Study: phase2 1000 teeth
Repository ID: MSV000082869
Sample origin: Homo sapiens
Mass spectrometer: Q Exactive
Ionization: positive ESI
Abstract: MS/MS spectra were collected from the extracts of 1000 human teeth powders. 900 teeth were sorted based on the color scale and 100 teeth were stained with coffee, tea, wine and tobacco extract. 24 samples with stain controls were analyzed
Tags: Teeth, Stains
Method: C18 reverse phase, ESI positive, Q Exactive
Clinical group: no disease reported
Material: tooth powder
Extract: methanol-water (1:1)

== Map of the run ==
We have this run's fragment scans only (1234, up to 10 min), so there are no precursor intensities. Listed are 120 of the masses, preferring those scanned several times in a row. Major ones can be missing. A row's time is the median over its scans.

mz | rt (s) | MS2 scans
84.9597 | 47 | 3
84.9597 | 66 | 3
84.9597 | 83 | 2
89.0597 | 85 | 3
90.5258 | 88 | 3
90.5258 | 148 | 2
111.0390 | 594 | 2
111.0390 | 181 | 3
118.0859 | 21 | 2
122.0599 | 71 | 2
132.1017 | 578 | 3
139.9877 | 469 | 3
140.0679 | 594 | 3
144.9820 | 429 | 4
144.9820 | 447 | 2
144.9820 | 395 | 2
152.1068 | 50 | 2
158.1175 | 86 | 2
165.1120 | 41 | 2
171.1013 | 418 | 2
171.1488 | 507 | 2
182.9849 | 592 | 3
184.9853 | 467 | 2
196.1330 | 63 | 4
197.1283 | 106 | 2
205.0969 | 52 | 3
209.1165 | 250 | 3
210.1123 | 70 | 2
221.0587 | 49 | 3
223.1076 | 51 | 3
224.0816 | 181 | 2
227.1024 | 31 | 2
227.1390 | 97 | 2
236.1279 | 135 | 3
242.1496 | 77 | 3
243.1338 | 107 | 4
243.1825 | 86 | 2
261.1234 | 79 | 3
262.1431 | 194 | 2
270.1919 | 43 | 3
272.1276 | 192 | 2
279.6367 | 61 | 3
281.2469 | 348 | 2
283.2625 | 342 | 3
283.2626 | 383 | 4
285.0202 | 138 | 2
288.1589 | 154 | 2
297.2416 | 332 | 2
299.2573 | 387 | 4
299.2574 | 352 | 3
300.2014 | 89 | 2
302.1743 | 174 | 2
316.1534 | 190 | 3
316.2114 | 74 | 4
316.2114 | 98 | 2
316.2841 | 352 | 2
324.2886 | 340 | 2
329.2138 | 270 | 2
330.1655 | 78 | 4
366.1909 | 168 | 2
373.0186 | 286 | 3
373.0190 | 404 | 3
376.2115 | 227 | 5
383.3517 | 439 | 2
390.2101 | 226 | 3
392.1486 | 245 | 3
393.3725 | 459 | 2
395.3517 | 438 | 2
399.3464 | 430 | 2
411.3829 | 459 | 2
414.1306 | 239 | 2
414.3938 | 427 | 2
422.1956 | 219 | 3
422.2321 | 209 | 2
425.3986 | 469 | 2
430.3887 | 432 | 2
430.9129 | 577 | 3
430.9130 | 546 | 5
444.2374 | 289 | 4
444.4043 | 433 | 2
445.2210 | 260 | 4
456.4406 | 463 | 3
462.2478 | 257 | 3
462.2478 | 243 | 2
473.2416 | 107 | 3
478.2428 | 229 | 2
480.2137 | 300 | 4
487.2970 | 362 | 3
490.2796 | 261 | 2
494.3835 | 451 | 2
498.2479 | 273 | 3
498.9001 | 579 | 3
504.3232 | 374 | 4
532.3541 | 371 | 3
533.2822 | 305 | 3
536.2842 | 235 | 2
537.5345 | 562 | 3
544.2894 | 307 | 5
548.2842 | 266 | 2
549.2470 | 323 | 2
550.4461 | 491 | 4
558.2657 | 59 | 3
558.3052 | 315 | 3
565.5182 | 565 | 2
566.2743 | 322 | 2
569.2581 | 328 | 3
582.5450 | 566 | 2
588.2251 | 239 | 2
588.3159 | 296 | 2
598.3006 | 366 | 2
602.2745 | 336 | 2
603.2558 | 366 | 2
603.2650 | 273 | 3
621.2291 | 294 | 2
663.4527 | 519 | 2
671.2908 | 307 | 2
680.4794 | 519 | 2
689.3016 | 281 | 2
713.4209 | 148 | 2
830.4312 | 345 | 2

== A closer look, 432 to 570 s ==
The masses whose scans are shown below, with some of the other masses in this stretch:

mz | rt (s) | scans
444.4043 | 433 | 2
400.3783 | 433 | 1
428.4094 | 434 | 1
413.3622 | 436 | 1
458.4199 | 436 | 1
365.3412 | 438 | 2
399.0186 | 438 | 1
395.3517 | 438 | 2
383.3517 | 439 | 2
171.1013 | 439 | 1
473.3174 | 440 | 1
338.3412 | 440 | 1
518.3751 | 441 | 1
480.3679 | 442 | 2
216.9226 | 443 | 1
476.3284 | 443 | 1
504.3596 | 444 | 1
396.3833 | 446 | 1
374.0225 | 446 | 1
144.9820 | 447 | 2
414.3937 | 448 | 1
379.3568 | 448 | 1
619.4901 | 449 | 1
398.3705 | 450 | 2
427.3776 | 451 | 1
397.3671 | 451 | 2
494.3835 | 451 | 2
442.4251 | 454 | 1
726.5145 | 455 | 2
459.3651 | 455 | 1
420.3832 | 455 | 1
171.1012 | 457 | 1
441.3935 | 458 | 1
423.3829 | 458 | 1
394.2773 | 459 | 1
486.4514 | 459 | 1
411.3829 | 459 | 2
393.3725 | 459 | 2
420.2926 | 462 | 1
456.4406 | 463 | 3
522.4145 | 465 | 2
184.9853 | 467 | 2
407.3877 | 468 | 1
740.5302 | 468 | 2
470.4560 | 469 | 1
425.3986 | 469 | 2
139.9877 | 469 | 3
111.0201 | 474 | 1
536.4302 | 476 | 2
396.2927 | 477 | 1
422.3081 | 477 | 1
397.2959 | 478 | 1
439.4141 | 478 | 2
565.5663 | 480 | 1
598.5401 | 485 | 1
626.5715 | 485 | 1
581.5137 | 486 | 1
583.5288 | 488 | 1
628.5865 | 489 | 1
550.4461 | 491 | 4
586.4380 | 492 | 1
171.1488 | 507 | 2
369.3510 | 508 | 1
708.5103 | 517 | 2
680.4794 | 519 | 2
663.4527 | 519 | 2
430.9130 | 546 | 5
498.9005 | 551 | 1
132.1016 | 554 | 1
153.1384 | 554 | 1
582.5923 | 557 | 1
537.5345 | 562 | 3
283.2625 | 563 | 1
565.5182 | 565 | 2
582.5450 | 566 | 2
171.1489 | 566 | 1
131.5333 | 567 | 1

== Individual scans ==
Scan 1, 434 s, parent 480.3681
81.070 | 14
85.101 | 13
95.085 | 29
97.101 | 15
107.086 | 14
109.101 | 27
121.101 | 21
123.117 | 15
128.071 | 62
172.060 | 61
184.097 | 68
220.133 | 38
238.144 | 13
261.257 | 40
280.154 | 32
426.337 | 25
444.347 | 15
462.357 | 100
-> C28H50NO5+; most likely C28H49NO5 as [M+H]+. No structure assigned. Confidence 0.85.
Assigned peaks: m/z 81.070 C6H9+; m/z 85.101 C6H13+; m/z 95.085 C7H11+; m/z 97.101 C7H13+; m/z 107.086 C8H11+; m/z 109.101 C8H13+; m/z 121.101 C9H13+; m/z 123.117 C9H15+; m/z 128.071 C6H10NO2+; m/z 172.060 C7H10NO4+; m/z 184.097 C9H14NO3+; m/z 220.133 C13H18NO2+; m/z 238.144 C13H20NO3+; m/z 261.257 C19H33+; m/z 280.154 C15H22NO4+; m/z 426.337 C28H44NO2+ loss of 3 H2O; m/z 444.347 C28H46NO3+ loss of 2 H2O; m/z 462.357 C28H48NO4+ loss of H2O

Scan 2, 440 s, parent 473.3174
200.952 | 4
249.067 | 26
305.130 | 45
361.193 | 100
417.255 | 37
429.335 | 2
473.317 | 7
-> C29H46O3P+; most likely C29H45O3P as [M+H]+. No structure assigned. Confidence 0.92. Likely class: Benzene and substituted derivatives.
Structure candidates for C29H45O3P [M+H]+, most likely first: CC(C)(C)c1ccc(OP(C)(=O)Oc2ccc(C(C)(C)C)cc2C(C)(C)C)c(C(C)(C)C)c1, p=0.25; bis(2,4-ditert-butylphenyl) methyl phosphite, COP(Oc1ccc(C(C)(C)C)cc1C(C)(C)C)Oc1ccc(C(C)(C)C)cc1C(C)(C)C, p=0.14; Cc1cc(C(C)(C)C)c(OP(O)Oc2ccc(C(C)(C)C)cc2C(C)(C)C)c(C(C)(C)C)c1, p=0.11; something else, p=0.50
Assigned peaks: m/z 249.067 C13H14O3P+; m/z 305.130 C17H22O3P+ loss of C12H24; m/z 361.193 C21H30O3P+ loss of C8H16; m/z 417.255 C25H38O3P+ loss of C4H8; m/z 473.317 precursor

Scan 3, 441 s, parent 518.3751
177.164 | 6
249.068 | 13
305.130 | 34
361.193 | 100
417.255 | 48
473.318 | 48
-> Precursor loses C2H7N to 473.318. Tentative formulas, best first: C31H53NO3P+, score 0.24. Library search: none.

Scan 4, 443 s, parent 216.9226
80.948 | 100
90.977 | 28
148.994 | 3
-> Likely salt cluster ion: C2H2O4ClNa4+. Confidence 0.97.

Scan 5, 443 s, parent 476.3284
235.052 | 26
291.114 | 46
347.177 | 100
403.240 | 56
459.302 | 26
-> [M+NH4]+ of C28H43O3P; best candidate, uncertain: bis(2,4-ditert-butylphenyl) hydrogen phosphite, CC(C)(C)c1ccc(OP(O)Oc2ccc(C(C)(C)C)cc2C(C)(C)C)c(C(C)(C)C)c1. Confidence 0.57.
Structure candidates for C28H43O3P [M+NH4]+, most likely first: bis(2,4-ditert-butylphenyl) hydrogen phosphite, CC(C)(C)c1ccc(OP(O)Oc2ccc(C(C)(C)C)cc2C(C)(C)C)c(C(C)(C)C)c1, p=0.57; something else, p=0.43
Assigned peaks: m/z 235.052 C12H12O3P+; m/z 291.114 C16H20O3P+ loss of C12H27N; m/z 347.177 C20H28O3P+ loss of C8H19N; m/z 403.240 C24H36O3P+ loss of C4H11N; m/z 459.302 C28H44O3P+ loss of NH3

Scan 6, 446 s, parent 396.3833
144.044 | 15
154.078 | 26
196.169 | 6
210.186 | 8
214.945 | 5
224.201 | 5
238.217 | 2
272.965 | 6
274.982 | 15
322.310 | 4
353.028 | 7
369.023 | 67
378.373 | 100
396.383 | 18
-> The ion is C25H50NO2+.

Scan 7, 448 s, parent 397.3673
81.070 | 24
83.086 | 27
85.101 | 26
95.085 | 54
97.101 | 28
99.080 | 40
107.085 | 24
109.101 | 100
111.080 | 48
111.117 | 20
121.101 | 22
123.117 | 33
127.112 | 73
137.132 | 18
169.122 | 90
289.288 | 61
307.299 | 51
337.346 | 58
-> The ion is C25H49O3+. Confidence 0.99.
Assigned peaks: m/z 81.070 C6H9+; m/z 83.086 C6H11+; m/z 85.101 C6H13+; m/z 95.085 C7H11+; m/z 97.101 C7H13+; m/z 99.080 C6H11O+; m/z 107.085 C8H11+; m/z 109.101 C8H13+; m/z 111.080 C7H11O+; m/z 111.117 C8H15+; m/z 121.101 C9H13+; m/z 123.117 C9H15+; m/z 127.112 C8H15O+; m/z 137.132 C10H17+; m/z 169.122 C10H17O2+; m/z 307.299 C21H39O+ loss of C4H10O2; m/z 337.346 C23H45O+ loss of C2H4O2

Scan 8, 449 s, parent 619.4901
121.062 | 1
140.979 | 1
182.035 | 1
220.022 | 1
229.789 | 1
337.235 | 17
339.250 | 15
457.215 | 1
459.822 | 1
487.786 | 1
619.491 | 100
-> Ion formula probably C36H68NaO6+. Confidence 0.86.
Assigned peaks: m/z 121.062 C6H10NaO+; m/z 140.979 C3H2NaO5+; m/z 337.235 C18H34NaO4+; m/z 339.250 C18H36NaO4+; m/z 619.491 precursor

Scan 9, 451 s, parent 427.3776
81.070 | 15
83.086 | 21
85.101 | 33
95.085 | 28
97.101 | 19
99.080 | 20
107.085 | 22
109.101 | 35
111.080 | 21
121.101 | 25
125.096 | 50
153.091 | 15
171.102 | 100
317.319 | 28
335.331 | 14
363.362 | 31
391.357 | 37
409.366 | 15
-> C26H51O4+; most likely C26H50O4 as [M+H]+. No structure assigned. Confidence 0.94.
Assigned peaks: m/z 81.070 C6H9+; m/z 83.086 C6H11+; m/z 85.101 C6H13+; m/z 95.085 C7H11+; m/z 97.101 C7H13+; m/z 99.080 C6H11O+; m/z 107.085 C8H11+; m/z 109.101 C8H13+; m/z 111.080 C7H11O+; m/z 121.101 C9H13+; m/z 125.096 C8H13O+; m/z 153.091 C9H13O2+; m/z 171.102 C9H15O3+; m/z 317.319 C23H41+; m/z 335.331 C23H43O+ loss of C3H8O3; m/z 363.362 C25H47O+ loss of CH2O2 + H2O; m/z 391.357 C26H47O2+ loss of 2 H2O; m/z 409.366 C26H49O3+ loss of H2O

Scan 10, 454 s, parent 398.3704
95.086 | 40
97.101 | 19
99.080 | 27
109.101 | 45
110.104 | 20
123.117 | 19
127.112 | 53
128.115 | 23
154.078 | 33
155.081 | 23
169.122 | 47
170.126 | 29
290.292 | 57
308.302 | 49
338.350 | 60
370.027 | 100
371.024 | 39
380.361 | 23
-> The ion is C25H49O3+. What was isolated is the M+1 isotope of that ion.

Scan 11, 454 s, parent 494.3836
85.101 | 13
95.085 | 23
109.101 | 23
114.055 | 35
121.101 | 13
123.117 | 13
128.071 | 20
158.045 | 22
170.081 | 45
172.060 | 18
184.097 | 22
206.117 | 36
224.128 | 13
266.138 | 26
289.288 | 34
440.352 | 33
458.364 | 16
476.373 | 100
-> C29H52NO5+; most likely C29H51NO5 as [M+H]+. No structure assigned. Confidence 0.86.
Assigned peaks: m/z 85.101 C6H13+; m/z 95.085 C7H11+; m/z 109.101 C8H13+; m/z 114.055 C5H8NO2+; m/z 121.101 C9H13+; m/z 123.117 C9H15+; m/z 128.071 C6H10NO2+; m/z 158.045 C6H8NO4+; m/z 170.081 C8H12NO3+; m/z 172.060 C7H10NO4+; m/z 184.097 C9H14NO3+; m/z 206.117 C12H16NO2+; m/z 224.128 C12H18NO3+; m/z 266.138 C14H20NO4+; m/z 289.288 C21H37+; m/z 440.352 C29H46NO2+ loss of 3 H2O; m/z 458.364 C29H48NO3+ loss of 2 H2O; m/z 476.373 C29H50NO4+ loss of H2O

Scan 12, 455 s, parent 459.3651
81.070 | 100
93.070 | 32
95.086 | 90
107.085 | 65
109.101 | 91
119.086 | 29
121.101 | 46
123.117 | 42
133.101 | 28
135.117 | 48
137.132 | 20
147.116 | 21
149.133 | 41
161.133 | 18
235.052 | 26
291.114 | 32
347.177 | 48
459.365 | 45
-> Formula only (level 4): C30H50OS, [M+H]+.
Assigned peaks: m/z 81.070 C6H9+; m/z 93.070 C7H9+; m/z 95.086 C7H11+; m/z 107.085 C8H11+; m/z 109.101 C8H13+; m/z 119.086 C9H11+; m/z 121.101 C9H13+; m/z 123.117 C9H15+; m/z 133.101 C10H13+; m/z 135.117 C10H15+; m/z 137.132 C10H17+; m/z 147.116 C11H15+; m/z 149.133 C11H17+; m/z 161.133 C12H17+; m/z 459.365 precursor

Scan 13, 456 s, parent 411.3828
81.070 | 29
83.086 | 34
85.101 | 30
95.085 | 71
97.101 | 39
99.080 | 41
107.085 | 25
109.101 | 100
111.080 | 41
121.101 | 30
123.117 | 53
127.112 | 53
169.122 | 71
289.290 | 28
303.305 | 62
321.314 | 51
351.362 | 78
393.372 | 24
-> The ion is C26H51O3+. Confidence 0.99.
Assigned peaks: m/z 81.070 C6H9+; m/z 83.086 C6H11+; m/z 85.101 C6H13+; m/z 95.085 C7H11+; m/z 97.101 C7H13+; m/z 99.080 C6H11O+; m/z 107.085 C8H11+; m/z 109.101 C8H13+; m/z 111.080 C7H11O+; m/z 121.101 C9H13+; m/z 123.117 C9H15+; m/z 127.112 C8H15O+; m/z 169.122 C10H17O2+; m/z 321.314 C22H41O+ loss of C4H10O2; m/z 351.362 C24H47O+ loss of C2H4O2; m/z 393.372 C26H49O2+ loss of H2O

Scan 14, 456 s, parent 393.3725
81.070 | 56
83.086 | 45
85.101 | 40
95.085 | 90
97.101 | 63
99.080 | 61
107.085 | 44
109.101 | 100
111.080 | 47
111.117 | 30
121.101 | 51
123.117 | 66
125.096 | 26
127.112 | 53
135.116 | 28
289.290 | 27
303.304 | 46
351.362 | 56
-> The ion is C26H49O2+. Confidence 0.99.
Assigned peaks: m/z 81.070 C6H9+; m/z 83.086 C6H11+; m/z 85.101 C6H13+; m/z 95.085 C7H11+; m/z 97.101 C7H13+; m/z 99.080 C6H11O+; m/z 107.085 C8H11+; m/z 109.101 C8H13+; m/z 111.080 C7H11O+; m/z 111.117 C8H15+; m/z 121.101 C9H13+; m/z 123.117 C9H15+; m/z 125.096 C8H13O+; m/z 127.112 C8H15O+; m/z 135.116 C10H15+; m/z 289.290 C21H37+ loss of C5H12O2; m/z 303.304 C22H39+ loss of C4H10O2; m/z 351.362 C24H47O+ loss of C2H2O

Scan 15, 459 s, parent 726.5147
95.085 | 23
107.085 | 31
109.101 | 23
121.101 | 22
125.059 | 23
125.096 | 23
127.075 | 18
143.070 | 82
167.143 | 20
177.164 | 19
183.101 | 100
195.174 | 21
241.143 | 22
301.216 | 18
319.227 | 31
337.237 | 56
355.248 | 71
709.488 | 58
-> The ion is C40H72NO10+. Confidence 0.98.
Assigned peaks: m/z 95.085 C7H11+; m/z 107.085 C8H11+; m/z 109.101 C8H13+; m/z 121.101 C9H13+; m/z 125.059 C7H9O2+; m/z 125.096 C8H13O+; m/z 127.075 C7H11O2+; m/z 143.070 C7H11O3+; m/z 167.143 C11H19O+; m/z 177.164 C13H21+; m/z 183.101 C10H15O3+; m/z 195.174 C13H23O+; m/z 241.143 C13H21O4+; m/z 301.216 C20H29O2+; m/z 319.227 C20H31O3+; m/z 337.237 C20H33O4+; m/z 355.248 C20H35O5+; m/z 709.488 C40H69O10+ loss of NH3

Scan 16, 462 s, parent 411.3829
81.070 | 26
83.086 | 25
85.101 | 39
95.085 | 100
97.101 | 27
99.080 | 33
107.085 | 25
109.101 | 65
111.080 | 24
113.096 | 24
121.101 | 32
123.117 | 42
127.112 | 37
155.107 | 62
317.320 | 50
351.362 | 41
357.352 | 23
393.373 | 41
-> The ion is C26H51O3+. Confidence 0.97.
Assigned peaks: m/z 81.070 C6H9+; m/z 83.086 C6H11+; m/z 85.101 C6H13+; m/z 95.085 C7H11+; m/z 97.101 C7H13+; m/z 99.080 C6H11O+; m/z 107.085 C8H11+; m/z 109.101 C8H13+; m/z 111.080 C7H11O+; m/z 113.096 C7H13O+; m/z 121.101 C9H13+; m/z 123.117 C9H15+; m/z 127.112 C8H15O+; m/z 155.107 C9H15O2+; m/z 317.320 C23H41+; m/z 351.362 C24H47O+ loss of C2H4O2; m/z 357.352 C26H45+ loss of 3 H2O; m/z 393.373 C26H49O2+ loss of H2O

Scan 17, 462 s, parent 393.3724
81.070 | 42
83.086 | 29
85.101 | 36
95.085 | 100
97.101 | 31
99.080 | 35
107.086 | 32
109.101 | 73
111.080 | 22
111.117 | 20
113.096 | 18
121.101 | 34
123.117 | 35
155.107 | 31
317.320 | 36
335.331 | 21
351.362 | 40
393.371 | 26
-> The ion is C26H49O2+. Confidence 0.97.
Assigned peaks: m/z 81.070 C6H9+; m/z 83.086 C6H11+; m/z 85.101 C6H13+; m/z 95.085 C7H11+; m/z 97.101 C7H13+; m/z 99.080 C6H11O+; m/z 107.086 C8H11+; m/z 109.101 C8H13+; m/z 111.080 C7H11O+; m/z 111.117 C8H15+; m/z 113.096 C7H13O+; m/z 121.101 C9H13+; m/z 123.117 C9H15+; m/z 155.107 C9H15O2+; m/z 317.320 C23H41+ loss of C3H8O2; m/z 335.331 C23H43O+ loss of C3H6O; m/z 351.362 C24H47O+ loss of C2H2O; m/z 393.371 precursor

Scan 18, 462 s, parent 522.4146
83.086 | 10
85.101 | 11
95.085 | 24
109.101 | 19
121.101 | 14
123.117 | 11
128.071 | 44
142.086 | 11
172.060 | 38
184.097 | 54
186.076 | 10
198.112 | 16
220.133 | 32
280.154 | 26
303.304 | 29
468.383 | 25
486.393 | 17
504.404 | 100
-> C31H56NO5+; most likely C31H55NO5 as [M+H]+. No structure assigned. Confidence 0.87.
Assigned peaks: m/z 83.086 C6H11+; m/z 85.101 C6H13+; m/z 95.085 C7H11+; m/z 109.101 C8H13+; m/z 121.101 C9H13+; m/z 123.117 C9H15+; m/z 128.071 C6H10NO2+; m/z 142.086 C7H12NO2+; m/z 172.060 C7H10NO4+; m/z 184.097 C9H14NO3+; m/z 186.076 C8H12NO4+; m/z 198.112 C10H16NO3+; m/z 220.133 C13H18NO2+; m/z 280.154 C15H22NO4+; m/z 303.304 C22H39+; m/z 468.383 C31H50NO2+ loss of 3 H2O; m/z 486.393 C31H52NO3+ loss of 2 H2O; m/z 504.404 C31H54NO4+ loss of H2O

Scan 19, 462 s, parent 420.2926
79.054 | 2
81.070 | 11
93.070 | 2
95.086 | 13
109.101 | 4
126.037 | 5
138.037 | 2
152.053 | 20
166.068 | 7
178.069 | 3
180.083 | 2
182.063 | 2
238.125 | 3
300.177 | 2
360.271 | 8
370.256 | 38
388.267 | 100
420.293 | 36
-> Formula C25H41NO2S ([M+H]+), rings plus double bonds: 6. No structure assigned.
Assigned peaks: m/z 81.070 C6H9+; m/z 95.086 C7H11+; m/z 109.101 C8H13+; m/z 126.037 C6H8NS+; m/z 152.053 C8H10NS+; m/z 166.068 C9H12NS+; m/z 360.271 C23H38NS+ loss of C2H4O2; m/z 370.256 C24H36NS+; m/z 388.267 C24H38NOS+ loss of CH4O; m/z 420.293 precursor

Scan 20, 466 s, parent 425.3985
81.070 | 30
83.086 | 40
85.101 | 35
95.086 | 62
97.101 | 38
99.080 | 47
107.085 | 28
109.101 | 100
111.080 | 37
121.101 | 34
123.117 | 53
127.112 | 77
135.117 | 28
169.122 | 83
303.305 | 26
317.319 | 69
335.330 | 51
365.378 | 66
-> C27H53O3+; most likely C27H52O3 as [M+H]+. No structure assigned. Confidence 0.84.
Assigned peaks: m/z 81.070 C6H9+; m/z 83.086 C6H11+; m/z 85.101 C6H13+; m/z 95.086 C7H11+; m/z 97.101 C7H13+; m/z 99.080 C6H11O+; m/z 107.085 C8H11+; m/z 109.101 C8H13+; m/z 111.080 C7H11O+; m/z 121.101 C9H13+; m/z 123.117 C9H15+; m/z 127.112 C8H15O+; m/z 135.117 C10H15+; m/z 169.122 C10H17O2+; m/z 335.330 C23H43O+ loss of C4H10O2; m/z 365.378 C25H49O+ loss of C2H4O2

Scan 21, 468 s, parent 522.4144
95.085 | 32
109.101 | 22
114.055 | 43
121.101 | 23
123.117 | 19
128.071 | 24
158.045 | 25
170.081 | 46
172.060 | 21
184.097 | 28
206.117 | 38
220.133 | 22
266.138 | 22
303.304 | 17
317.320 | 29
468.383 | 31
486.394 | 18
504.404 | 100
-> C31H56NO5+; most likely C31H55NO5 as [M+H]+. No structure assigned. Confidence 0.97.
Assigned peaks: m/z 95.085 C7H11+; m/z 109.101 C8H13+; m/z 114.055 C5H8NO2+; m/z 121.101 C9H13+; m/z 123.117 C9H15+; m/z 128.071 C6H10NO2+; m/z 158.045 C6H8NO4+; m/z 170.081 C8H12NO3+; m/z 172.060 C7H10NO4+; m/z 184.097 C9H14NO3+; m/z 206.117 C12H16NO2+; m/z 220.133 C13H18NO2+; m/z 266.138 C14H20NO4+; m/z 303.304 C22H39+; m/z 317.320 C23H41+; m/z 468.383 C31H50NO2+ loss of 3 H2O; m/z 486.394 C31H52NO3+ loss of 2 H2O; m/z 504.404 C31H54NO4+ loss of H2O

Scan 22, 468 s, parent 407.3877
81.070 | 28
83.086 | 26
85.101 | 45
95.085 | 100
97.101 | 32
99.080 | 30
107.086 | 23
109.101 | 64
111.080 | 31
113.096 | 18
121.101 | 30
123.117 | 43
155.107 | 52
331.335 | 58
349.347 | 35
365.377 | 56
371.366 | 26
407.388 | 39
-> Comes out with scan 20, and together they fit one molecule, C27H52O3, as [M+H]+ there and [M+H-H2O]+ here. So this ion is probably C27H51O2+.
Assigned peaks: m/z 81.070 C6H9+; m/z 83.086 C6H11+; m/z 85.101 C6H13+; m/z 95.085 C7H11+; m/z 97.101 C7H13+; m/z 99.080 C6H11O+; m/z 107.086 C8H11+; m/z 109.101 C8H13+; m/z 111.080 C7H11O+; m/z 113.096 C7H13O+; m/z 121.101 C9H13+; m/z 123.117 C9H15+; m/z 155.107 C9H15O2+; m/z 331.335 C24H43+ loss of C3H8O2; m/z 349.347 C24H45O+ loss of C3H6O; m/z 365.377 C25H49O+ loss of C2H2O; m/z 371.366 C27H47+ loss of 2 H2O; m/z 407.388 precursor

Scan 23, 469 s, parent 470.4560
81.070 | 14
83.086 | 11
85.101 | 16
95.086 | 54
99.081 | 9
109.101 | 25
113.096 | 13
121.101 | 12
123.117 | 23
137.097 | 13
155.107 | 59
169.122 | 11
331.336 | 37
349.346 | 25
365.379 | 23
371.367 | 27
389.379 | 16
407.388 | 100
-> C29H60NO3+; most likely C29H56O3 as [M+NH4]+. No structure assigned. Confidence 0.95.
Assigned peaks: m/z 81.070 C6H9+; m/z 83.086 C6H11+; m/z 85.101 C6H13+; m/z 95.086 C7H11+; m/z 99.081 C6H11O+; m/z 109.101 C8H13+; m/z 113.096 C7H13O+; m/z 121.101 C9H13+; m/z 123.117 C9H15+; m/z 137.097 C9H13O+; m/z 155.107 C9H15O2+; m/z 169.122 C10H17O2+; m/z 365.379 C25H49O+ loss of C4H11NO2; m/z 371.367 C27H47+; m/z 389.379 C27H49O+; m/z 407.388 C27H51O2+

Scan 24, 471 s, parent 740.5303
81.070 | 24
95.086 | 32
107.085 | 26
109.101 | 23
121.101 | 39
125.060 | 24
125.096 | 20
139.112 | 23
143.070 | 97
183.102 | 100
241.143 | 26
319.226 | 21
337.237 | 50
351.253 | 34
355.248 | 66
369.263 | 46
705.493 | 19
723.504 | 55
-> C41H74NO10+; most likely C41H70O10 as [M+NH4]+. No structure assigned. Confidence 0.99.
Assigned peaks: m/z 81.070 C6H9+; m/z 95.086 C7H11+; m/z 107.085 C8H11+; m/z 109.101 C8H13+; m/z 121.101 C9H13+; m/z 125.060 C7H9O2+; m/z 125.096 C8H13O+; m/z 139.112 C9H15O+; m/z 143.070 C7H11O3+; m/z 183.102 C10H15O3+; m/z 241.143 C13H21O4+; m/z 319.226 C20H31O3+; m/z 337.237 C20H33O4+; m/z 351.253 C21H35O4+; m/z 355.248 C20H35O5+; m/z 369.263 C21H37O5+; m/z 705.493 C41H69O9+ loss of H2O + NH3; m/z 723.504 C41H71O10+ loss of NH3

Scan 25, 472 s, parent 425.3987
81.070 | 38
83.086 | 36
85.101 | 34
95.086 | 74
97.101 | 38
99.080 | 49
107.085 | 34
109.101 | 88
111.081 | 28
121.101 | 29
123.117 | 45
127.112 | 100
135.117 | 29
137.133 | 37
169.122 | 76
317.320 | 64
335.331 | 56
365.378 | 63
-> C27H53O3+; most likely C27H52O3 as [M+H]+. No structure assigned. Confidence 0.84.
Assigned peaks: m/z 81.070 C6H9+; m/z 83.086 C6H11+; m/z 85.101 C6H13+; m/z 95.086 C7H11+; m/z 97.101 C7H13+; m/z 99.080 C6H11O+; m/z 107.085 C8H11+; m/z 109.101 C8H13+; m/z 111.081 C7H11O+; m/z 121.101 C9H13+; m/z 123.117 C9H15+; m/z 127.112 C8H15O+; m/z 135.117 C10H15+; m/z 137.133 C10H17+; m/z 169.122 C10H17O2+; m/z 335.331 C23H43O+ loss of C4H10O2; m/z 365.378 C25H49O+ loss of C2H4O2

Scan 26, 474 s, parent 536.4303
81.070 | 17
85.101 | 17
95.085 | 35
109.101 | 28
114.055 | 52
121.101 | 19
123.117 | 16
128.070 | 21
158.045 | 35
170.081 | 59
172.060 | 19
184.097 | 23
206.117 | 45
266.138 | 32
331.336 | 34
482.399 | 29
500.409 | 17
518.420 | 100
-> C32H58NO5+; most likely C32H57NO5 as [M+H]+. No structure assigned. Confidence 0.76.
Assigned peaks: m/z 81.070 C6H9+; m/z 85.101 C6H13+; m/z 95.085 C7H11+; m/z 109.101 C8H13+; m/z 114.055 C5H8NO2+; m/z 121.101 C9H13+; m/z 123.117 C9H15+; m/z 128.070 C6H10NO2+; m/z 158.045 C6H8NO4+; m/z 170.081 C8H12NO3+; m/z 172.060 C7H10NO4+; m/z 184.097 C9H14NO3+; m/z 206.117 C12H16NO2+; m/z 266.138 C14H20NO4+; m/z 331.336 C24H43+; m/z 482.399 C32H52NO2+ loss of 3 H2O; m/z 500.409 C32H54NO3+ loss of 2 H2O; m/z 518.420 C32H56NO4+ loss of H2O

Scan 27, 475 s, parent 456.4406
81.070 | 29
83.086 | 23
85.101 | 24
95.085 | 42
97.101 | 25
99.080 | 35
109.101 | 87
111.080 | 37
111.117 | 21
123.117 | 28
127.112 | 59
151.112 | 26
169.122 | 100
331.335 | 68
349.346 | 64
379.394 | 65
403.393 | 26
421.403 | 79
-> C28H58NO3+; most likely C28H54O3 as [M+NH4]+. No structure assigned. Confidence 0.97.
Assigned peaks: m/z 81.070 C6H9+; m/z 83.086 C6H11+; m/z 85.101 C6H13+; m/z 95.085 C7H11+; m/z 97.101 C7H13+; m/z 99.080 C6H11O+; m/z 109.101 C8H13+; m/z 111.080 C7H11O+; m/z 111.117 C8H15+; m/z 123.117 C9H15+; m/z 127.112 C8H15O+; m/z 151.112 C10H15O+; m/z 169.122 C10H17O2+; m/z 379.394 C26H51O+ loss of C2H7NO2; m/z 403.393 C28H51O+ loss of 2 H2O + NH3; m/z 421.403 C28H53O2+ loss of H2O + NH3

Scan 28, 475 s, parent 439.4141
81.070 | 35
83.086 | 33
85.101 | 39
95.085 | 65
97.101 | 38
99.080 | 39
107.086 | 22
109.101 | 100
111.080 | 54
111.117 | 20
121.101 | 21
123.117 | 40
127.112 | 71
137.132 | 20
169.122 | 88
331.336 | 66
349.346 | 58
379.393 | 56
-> The ion is C28H55O3+. Confidence 1.00.
Assigned peaks: m/z 81.070 C6H9+; m/z 83.086 C6H11+; m/z 85.101 C6H13+; m/z 95.085 C7H11+; m/z 97.101 C7H13+; m/z 99.080 C6H11O+; m/z 107.086 C8H11+; m/z 109.101 C8H13+; m/z 111.080 C7H11O+; m/z 111.117 C8H15+; m/z 121.101 C9H13+; m/z 123.117 C9H15+; m/z 127.112 C8H15O+; m/z 137.132 C10H17+; m/z 169.122 C10H17O2+; m/z 349.346 C24H45O+ loss of C4H10O2; m/z 379.393 C26H51O+ loss of C2H4O2

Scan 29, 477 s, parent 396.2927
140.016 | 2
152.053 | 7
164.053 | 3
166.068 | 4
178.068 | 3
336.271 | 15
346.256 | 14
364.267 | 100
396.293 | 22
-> C23H42NO2S+; most likely C23H41NO2S as [M+H]+. No structure assigned. Confidence 0.96.
Assigned peaks: m/z 152.053 C8H10NS+; m/z 336.271 C21H38NS+ loss of C2H4O2; m/z 346.256 C22H36NS+; m/z 364.267 C22H38NOS+ loss of CH4O; m/z 396.293 precursor

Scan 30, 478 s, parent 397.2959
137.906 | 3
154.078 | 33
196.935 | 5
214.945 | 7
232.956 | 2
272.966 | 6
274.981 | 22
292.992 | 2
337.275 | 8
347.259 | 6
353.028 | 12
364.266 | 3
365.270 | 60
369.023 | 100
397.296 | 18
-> Ion formula probably C23H42NO2S+. What was isolated is the M+1 isotope of that ion.

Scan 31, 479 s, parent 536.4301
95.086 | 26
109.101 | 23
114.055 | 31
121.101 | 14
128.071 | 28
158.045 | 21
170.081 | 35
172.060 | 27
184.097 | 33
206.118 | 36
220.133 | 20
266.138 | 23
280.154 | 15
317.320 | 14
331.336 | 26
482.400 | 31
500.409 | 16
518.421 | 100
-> C32H58NO5+; most likely C32H57NO5 as [M+H]+. No structure assigned. Confidence 0.76.
Assigned peaks: m/z 95.086 C7H11+; m/z 109.101 C8H13+; m/z 114.055 C5H8NO2+; m/z 121.101 C9H13+; m/z 128.071 C6H10NO2+; m/z 158.045 C6H8NO4+; m/z 170.081 C8H12NO3+; m/z 172.060 C7H10NO4+; m/z 184.097 C9H14NO3+; m/z 206.118 C12H16NO2+; m/z 220.133 C13H18NO2+; m/z 266.138 C14H20NO4+; m/z 280.154 C15H22NO4+; m/z 317.320 C23H41+; m/z 331.336 C24H43+; m/z 482.400 C32H52NO2+ loss of 3 H2O; m/z 500.409 C32H54NO3+ loss of 2 H2O; m/z 518.421 C32H56NO4+ loss of H2O

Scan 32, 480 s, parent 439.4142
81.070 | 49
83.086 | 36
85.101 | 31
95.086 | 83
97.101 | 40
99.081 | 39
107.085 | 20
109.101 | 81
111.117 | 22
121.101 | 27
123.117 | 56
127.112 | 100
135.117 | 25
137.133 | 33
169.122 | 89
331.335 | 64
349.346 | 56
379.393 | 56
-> The ion is C28H55O3+. Confidence 1.00.
Assigned peaks: m/z 81.070 C6H9+; m/z 83.086 C6H11+; m/z 85.101 C6H13+; m/z 95.086 C7H11+; m/z 97.101 C7H13+; m/z 99.081 C6H11O+; m/z 107.085 C8H11+; m/z 109.101 C8H13+; m/z 111.117 C8H15+; m/z 121.101 C9H13+; m/z 123.117 C9H15+; m/z 127.112 C8H15O+; m/z 135.117 C10H15+; m/z 137.133 C10H17+; m/z 169.122 C10H17O2+; m/z 349.346 C24H45O+ loss of C4H10O2; m/z 379.393 C26H51O+ loss of C2H4O2

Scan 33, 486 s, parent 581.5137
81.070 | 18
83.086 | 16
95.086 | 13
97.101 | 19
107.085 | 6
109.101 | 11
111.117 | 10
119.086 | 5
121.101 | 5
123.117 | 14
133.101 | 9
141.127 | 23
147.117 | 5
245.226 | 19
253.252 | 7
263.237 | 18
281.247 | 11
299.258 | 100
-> Ion formula probably C36H69O5+. This ion alone may not settle the call. Confidence 0.89.
Assigned peaks: m/z 81.070 C6H9+; m/z 83.086 C6H11+; m/z 95.086 C7H11+; m/z 97.101 C7H13+; m/z 107.085 C8H11+; m/z 109.101 C8H13+; m/z 111.117 C8H15+; m/z 119.086 C9H11+; m/z 121.101 C9H13+; m/z 123.117 C9H15+; m/z 133.101 C10H13+; m/z 141.127 C9H17O+; m/z 147.117 C11H15+; m/z 245.226 C18H29+; m/z 253.252 C17H33O+; m/z 263.237 C18H31O+; m/z 281.247 C18H33O2+; m/z 299.258 C18H35O3+

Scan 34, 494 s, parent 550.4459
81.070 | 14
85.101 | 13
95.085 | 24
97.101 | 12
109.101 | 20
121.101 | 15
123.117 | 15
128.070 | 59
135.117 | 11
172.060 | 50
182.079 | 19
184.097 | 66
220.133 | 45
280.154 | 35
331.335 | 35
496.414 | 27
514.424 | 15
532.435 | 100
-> C33H60NO5+; most likely C33H59NO5 as [M+H]+. No structure assigned. Confidence 0.91.
Assigned peaks: m/z 81.070 C6H9+; m/z 85.101 C6H13+; m/z 95.085 C7H11+; m/z 97.101 C7H13+; m/z 109.101 C8H13+; m/z 121.101 C9H13+; m/z 123.117 C9H15+; m/z 128.070 C6H10NO2+; m/z 135.117 C10H15+; m/z 172.060 C7H10NO4+; m/z 184.097 C9H14NO3+; m/z 220.133 C13H18NO2+; m/z 280.154 C15H22NO4+; m/z 331.335 C24H43+; m/z 496.414 C33H54NO2+ loss of 3 H2O; m/z 514.424 C33H56NO3+ loss of 2 H2O; m/z 532.435 C33H58NO4+ loss of H2O

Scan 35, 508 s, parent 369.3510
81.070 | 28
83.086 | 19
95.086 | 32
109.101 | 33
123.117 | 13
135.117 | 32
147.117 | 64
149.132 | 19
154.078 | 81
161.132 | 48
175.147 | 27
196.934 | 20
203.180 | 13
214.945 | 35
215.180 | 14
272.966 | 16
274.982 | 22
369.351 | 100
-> The ion is C27H45+. Confidence 1.00. Likely class: Steroids and steroid derivatives.
Assigned peaks: m/z 81.070 C6H9+; m/z 83.086 C6H11+; m/z 95.086 C7H11+; m/z 109.101 C8H13+; m/z 123.117 C9H15+; m/z 135.117 C10H15+; m/z 147.117 C11H15+; m/z 149.132 C11H17+; m/z 161.132 C12H17+; m/z 175.147 C13H19+ loss of C14H26; m/z 203.180 C15H23+ loss of C12H22; m/z 215.180 C16H23+ loss of C11H22; m/z 369.351 precursor

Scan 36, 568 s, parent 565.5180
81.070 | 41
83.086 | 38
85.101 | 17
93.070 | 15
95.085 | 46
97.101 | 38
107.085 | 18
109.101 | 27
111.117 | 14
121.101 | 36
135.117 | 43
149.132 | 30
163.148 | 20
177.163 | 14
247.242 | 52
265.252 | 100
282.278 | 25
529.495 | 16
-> The ion is C36H69O4+. Confidence 1.00. Likely class: Fatty Acyls.
Assigned peaks: m/z 81.070 C6H9+; m/z 83.086 C6H11+; m/z 85.101 C6H13+; m/z 93.070 C7H9+; m/z 95.085 C7H11+; m/z 97.101 C7H13+; m/z 107.085 C8H11+; m/z 109.101 C8H13+; m/z 111.117 C8H15+; m/z 121.101 C9H13+; m/z 135.117 C10H15+; m/z 149.132 C11H17+; m/z 163.148 C12H19+; m/z 177.163 C13H21+; m/z 247.242 C18H31+; m/z 265.252 C18H33O+; m/z 529.495 C36H65O2+ loss of 2 H2O

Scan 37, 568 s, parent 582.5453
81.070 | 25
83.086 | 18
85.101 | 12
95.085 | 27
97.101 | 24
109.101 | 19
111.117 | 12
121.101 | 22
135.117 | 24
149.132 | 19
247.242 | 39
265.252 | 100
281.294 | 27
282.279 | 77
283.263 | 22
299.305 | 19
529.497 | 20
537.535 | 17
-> The ion is C36H72NO4+. Confidence 0.92. Likely class: Fatty Acyls.
Assigned peaks: m/z 81.070 C6H9+; m/z 83.086 C6H11+; m/z 85.101 C6H13+; m/z 95.085 C7H11+; m/z 97.101 C7H13+; m/z 109.101 C8H13+; m/z 111.117 C8H15+; m/z 121.101 C9H13+; m/z 135.117 C10H15+; m/z 149.132 C11H17+; m/z 247.242 C18H31+; m/z 265.252 C18H33O+; m/z 282.279 C18H36NO+; m/z 283.263 C18H35O2+; m/z 529.497 C36H65O2+ loss of 2 H2O + NH3

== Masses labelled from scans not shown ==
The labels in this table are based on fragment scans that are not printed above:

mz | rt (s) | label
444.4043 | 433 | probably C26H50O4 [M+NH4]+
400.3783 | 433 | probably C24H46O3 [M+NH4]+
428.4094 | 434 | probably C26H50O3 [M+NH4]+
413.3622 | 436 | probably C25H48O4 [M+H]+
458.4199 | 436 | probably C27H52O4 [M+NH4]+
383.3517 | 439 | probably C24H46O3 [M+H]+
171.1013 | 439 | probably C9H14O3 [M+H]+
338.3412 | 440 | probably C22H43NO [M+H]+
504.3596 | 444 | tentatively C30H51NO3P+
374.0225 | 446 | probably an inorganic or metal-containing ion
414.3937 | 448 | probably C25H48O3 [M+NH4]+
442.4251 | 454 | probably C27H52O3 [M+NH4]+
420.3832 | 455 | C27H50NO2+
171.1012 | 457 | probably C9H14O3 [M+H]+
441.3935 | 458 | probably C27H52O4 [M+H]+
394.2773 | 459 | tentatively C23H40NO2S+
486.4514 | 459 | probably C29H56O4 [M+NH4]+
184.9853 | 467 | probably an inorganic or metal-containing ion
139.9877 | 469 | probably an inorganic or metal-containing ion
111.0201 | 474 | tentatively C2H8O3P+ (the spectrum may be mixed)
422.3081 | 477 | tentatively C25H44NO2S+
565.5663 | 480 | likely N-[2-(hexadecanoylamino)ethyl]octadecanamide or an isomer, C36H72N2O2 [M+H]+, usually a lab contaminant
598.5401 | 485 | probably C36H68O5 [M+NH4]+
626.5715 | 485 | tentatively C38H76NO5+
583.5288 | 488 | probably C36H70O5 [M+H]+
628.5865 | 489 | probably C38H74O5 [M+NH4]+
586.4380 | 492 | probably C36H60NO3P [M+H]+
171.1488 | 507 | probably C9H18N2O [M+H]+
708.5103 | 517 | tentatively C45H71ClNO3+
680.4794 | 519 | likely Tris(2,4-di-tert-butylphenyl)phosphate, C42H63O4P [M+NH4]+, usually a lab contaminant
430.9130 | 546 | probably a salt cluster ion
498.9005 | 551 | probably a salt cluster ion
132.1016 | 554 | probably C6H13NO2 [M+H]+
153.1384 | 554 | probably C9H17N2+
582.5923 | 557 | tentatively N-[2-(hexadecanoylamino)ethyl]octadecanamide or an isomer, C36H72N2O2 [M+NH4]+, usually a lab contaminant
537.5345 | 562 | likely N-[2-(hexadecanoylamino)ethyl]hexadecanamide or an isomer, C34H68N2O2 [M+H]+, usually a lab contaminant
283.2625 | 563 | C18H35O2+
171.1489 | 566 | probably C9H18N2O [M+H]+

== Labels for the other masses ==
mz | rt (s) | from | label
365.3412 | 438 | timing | probably [M+H-H2O]+ of the molecule that gives 383.3517 (C24H46O3)
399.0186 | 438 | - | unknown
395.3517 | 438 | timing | probably [M+H-H2O]+ of the molecule that gives 413.3622 (C25H48O4)
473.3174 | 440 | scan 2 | probably C29H45O3P [M+H]+
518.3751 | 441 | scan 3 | unknown
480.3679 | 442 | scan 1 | probably C28H49NO5 [M+H]+
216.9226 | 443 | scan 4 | probably a salt cluster ion
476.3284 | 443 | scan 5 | tentatively bis(2,4-ditert-butylphenyl) hydrogen phosphite, C28H43O3P [M+NH4]+, usually a lab contaminant
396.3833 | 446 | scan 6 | probably C25H50NO2+
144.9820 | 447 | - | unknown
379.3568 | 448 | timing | probably [M+H-H2O]+ of the molecule that gives 414.3937 (C25H48O3)
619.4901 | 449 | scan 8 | tentatively C36H68NaO6+
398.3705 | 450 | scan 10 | perhaps an isotope peak of C25H49O3+
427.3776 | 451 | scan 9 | probably C26H50O4 [M+H]+
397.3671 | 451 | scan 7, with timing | probably [M+H]+ of the molecule that gives 414.3937 (C25H48O3)
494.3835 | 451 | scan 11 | probably C29H51NO5 [M+H]+
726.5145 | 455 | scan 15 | C40H72NO10+
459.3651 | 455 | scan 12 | probably C30H50OS [M+H]+
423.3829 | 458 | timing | probably [M+H-H2O]+ of the molecule that gives 441.3935 (C27H52O4)
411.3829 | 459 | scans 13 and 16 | C26H51O3+
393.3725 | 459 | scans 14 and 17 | C26H49O2+
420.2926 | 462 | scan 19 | probably C25H41NO2S [M+H]+
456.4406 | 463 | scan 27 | probably C28H54O3 [M+NH4]+
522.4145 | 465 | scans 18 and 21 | probably C31H55NO5 [M+H]+
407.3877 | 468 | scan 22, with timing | probably [M+H-H2O]+ of the molecule that gives 425.3986 (C27H52O3)
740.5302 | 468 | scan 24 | probably C41H70O10 [M+NH4]+
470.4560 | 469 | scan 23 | probably C29H56O3 [M+NH4]+
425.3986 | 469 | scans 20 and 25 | probably C27H52O3 [M+H]+
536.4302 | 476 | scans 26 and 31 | probably C32H57NO5 [M+H]+
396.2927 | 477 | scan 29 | probably C23H41NO2S [M+H]+
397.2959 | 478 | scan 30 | perhaps an isotope peak of C23H42NO2S+
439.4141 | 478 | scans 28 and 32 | C28H55O3+
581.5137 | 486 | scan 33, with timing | probably [M+H]+ of the molecule that gives 598.5401 (C36H68O5)
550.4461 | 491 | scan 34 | probably C33H59NO5 [M+H]+
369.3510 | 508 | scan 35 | C27H45+
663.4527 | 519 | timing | probably [M+H]+ of the molecule that gives 680.4794 (likely Tris(2,4-di-tert-butylphenyl)phosphate), usually a lab contaminant
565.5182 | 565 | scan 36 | C36H69O4+
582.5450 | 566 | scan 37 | C36H72NO4+
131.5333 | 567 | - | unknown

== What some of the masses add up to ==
- At 436 s, 2 masses probably come from one molecule, C25H48O4: 413.3622 [M+H]+ and 395.3517 [M+H-H2O]+.
- At 439 s, 2 masses probably come from one molecule, C24H46O3: 383.3517 [M+H]+ and 365.3412 [M+H-H2O]+.
- At 448 s, 3 masses probably come from one molecule, C25H48O3: 414.3937 [M+NH4]+, 397.3671 [M+H]+ and 379.3568 [M+H-H2O]+.
- At 458 s, 2 masses probably come from one molecule, C27H52O4: 441.3935 [M+H]+ and 423.3829 [M+H-H2O]+.
- At 469 s, 2 masses probably come from one molecule, C27H52O3: 425.3986 [M+H]+ and 407.3877 [M+H-H2O]+.
- At 485 s, 2 masses probably come from one molecule, C36H68O5: 598.5401 [M+NH4]+ and 581.5137 [M+H]+.
- At 519 s, 2 masses probably come from one molecule, likely Tris(2,4-di-tert-butylphenyl)phosphate (C42H63O4P), usually a lab contaminant: 680.4794 [M+NH4]+ and 663.4527 [M+H]+.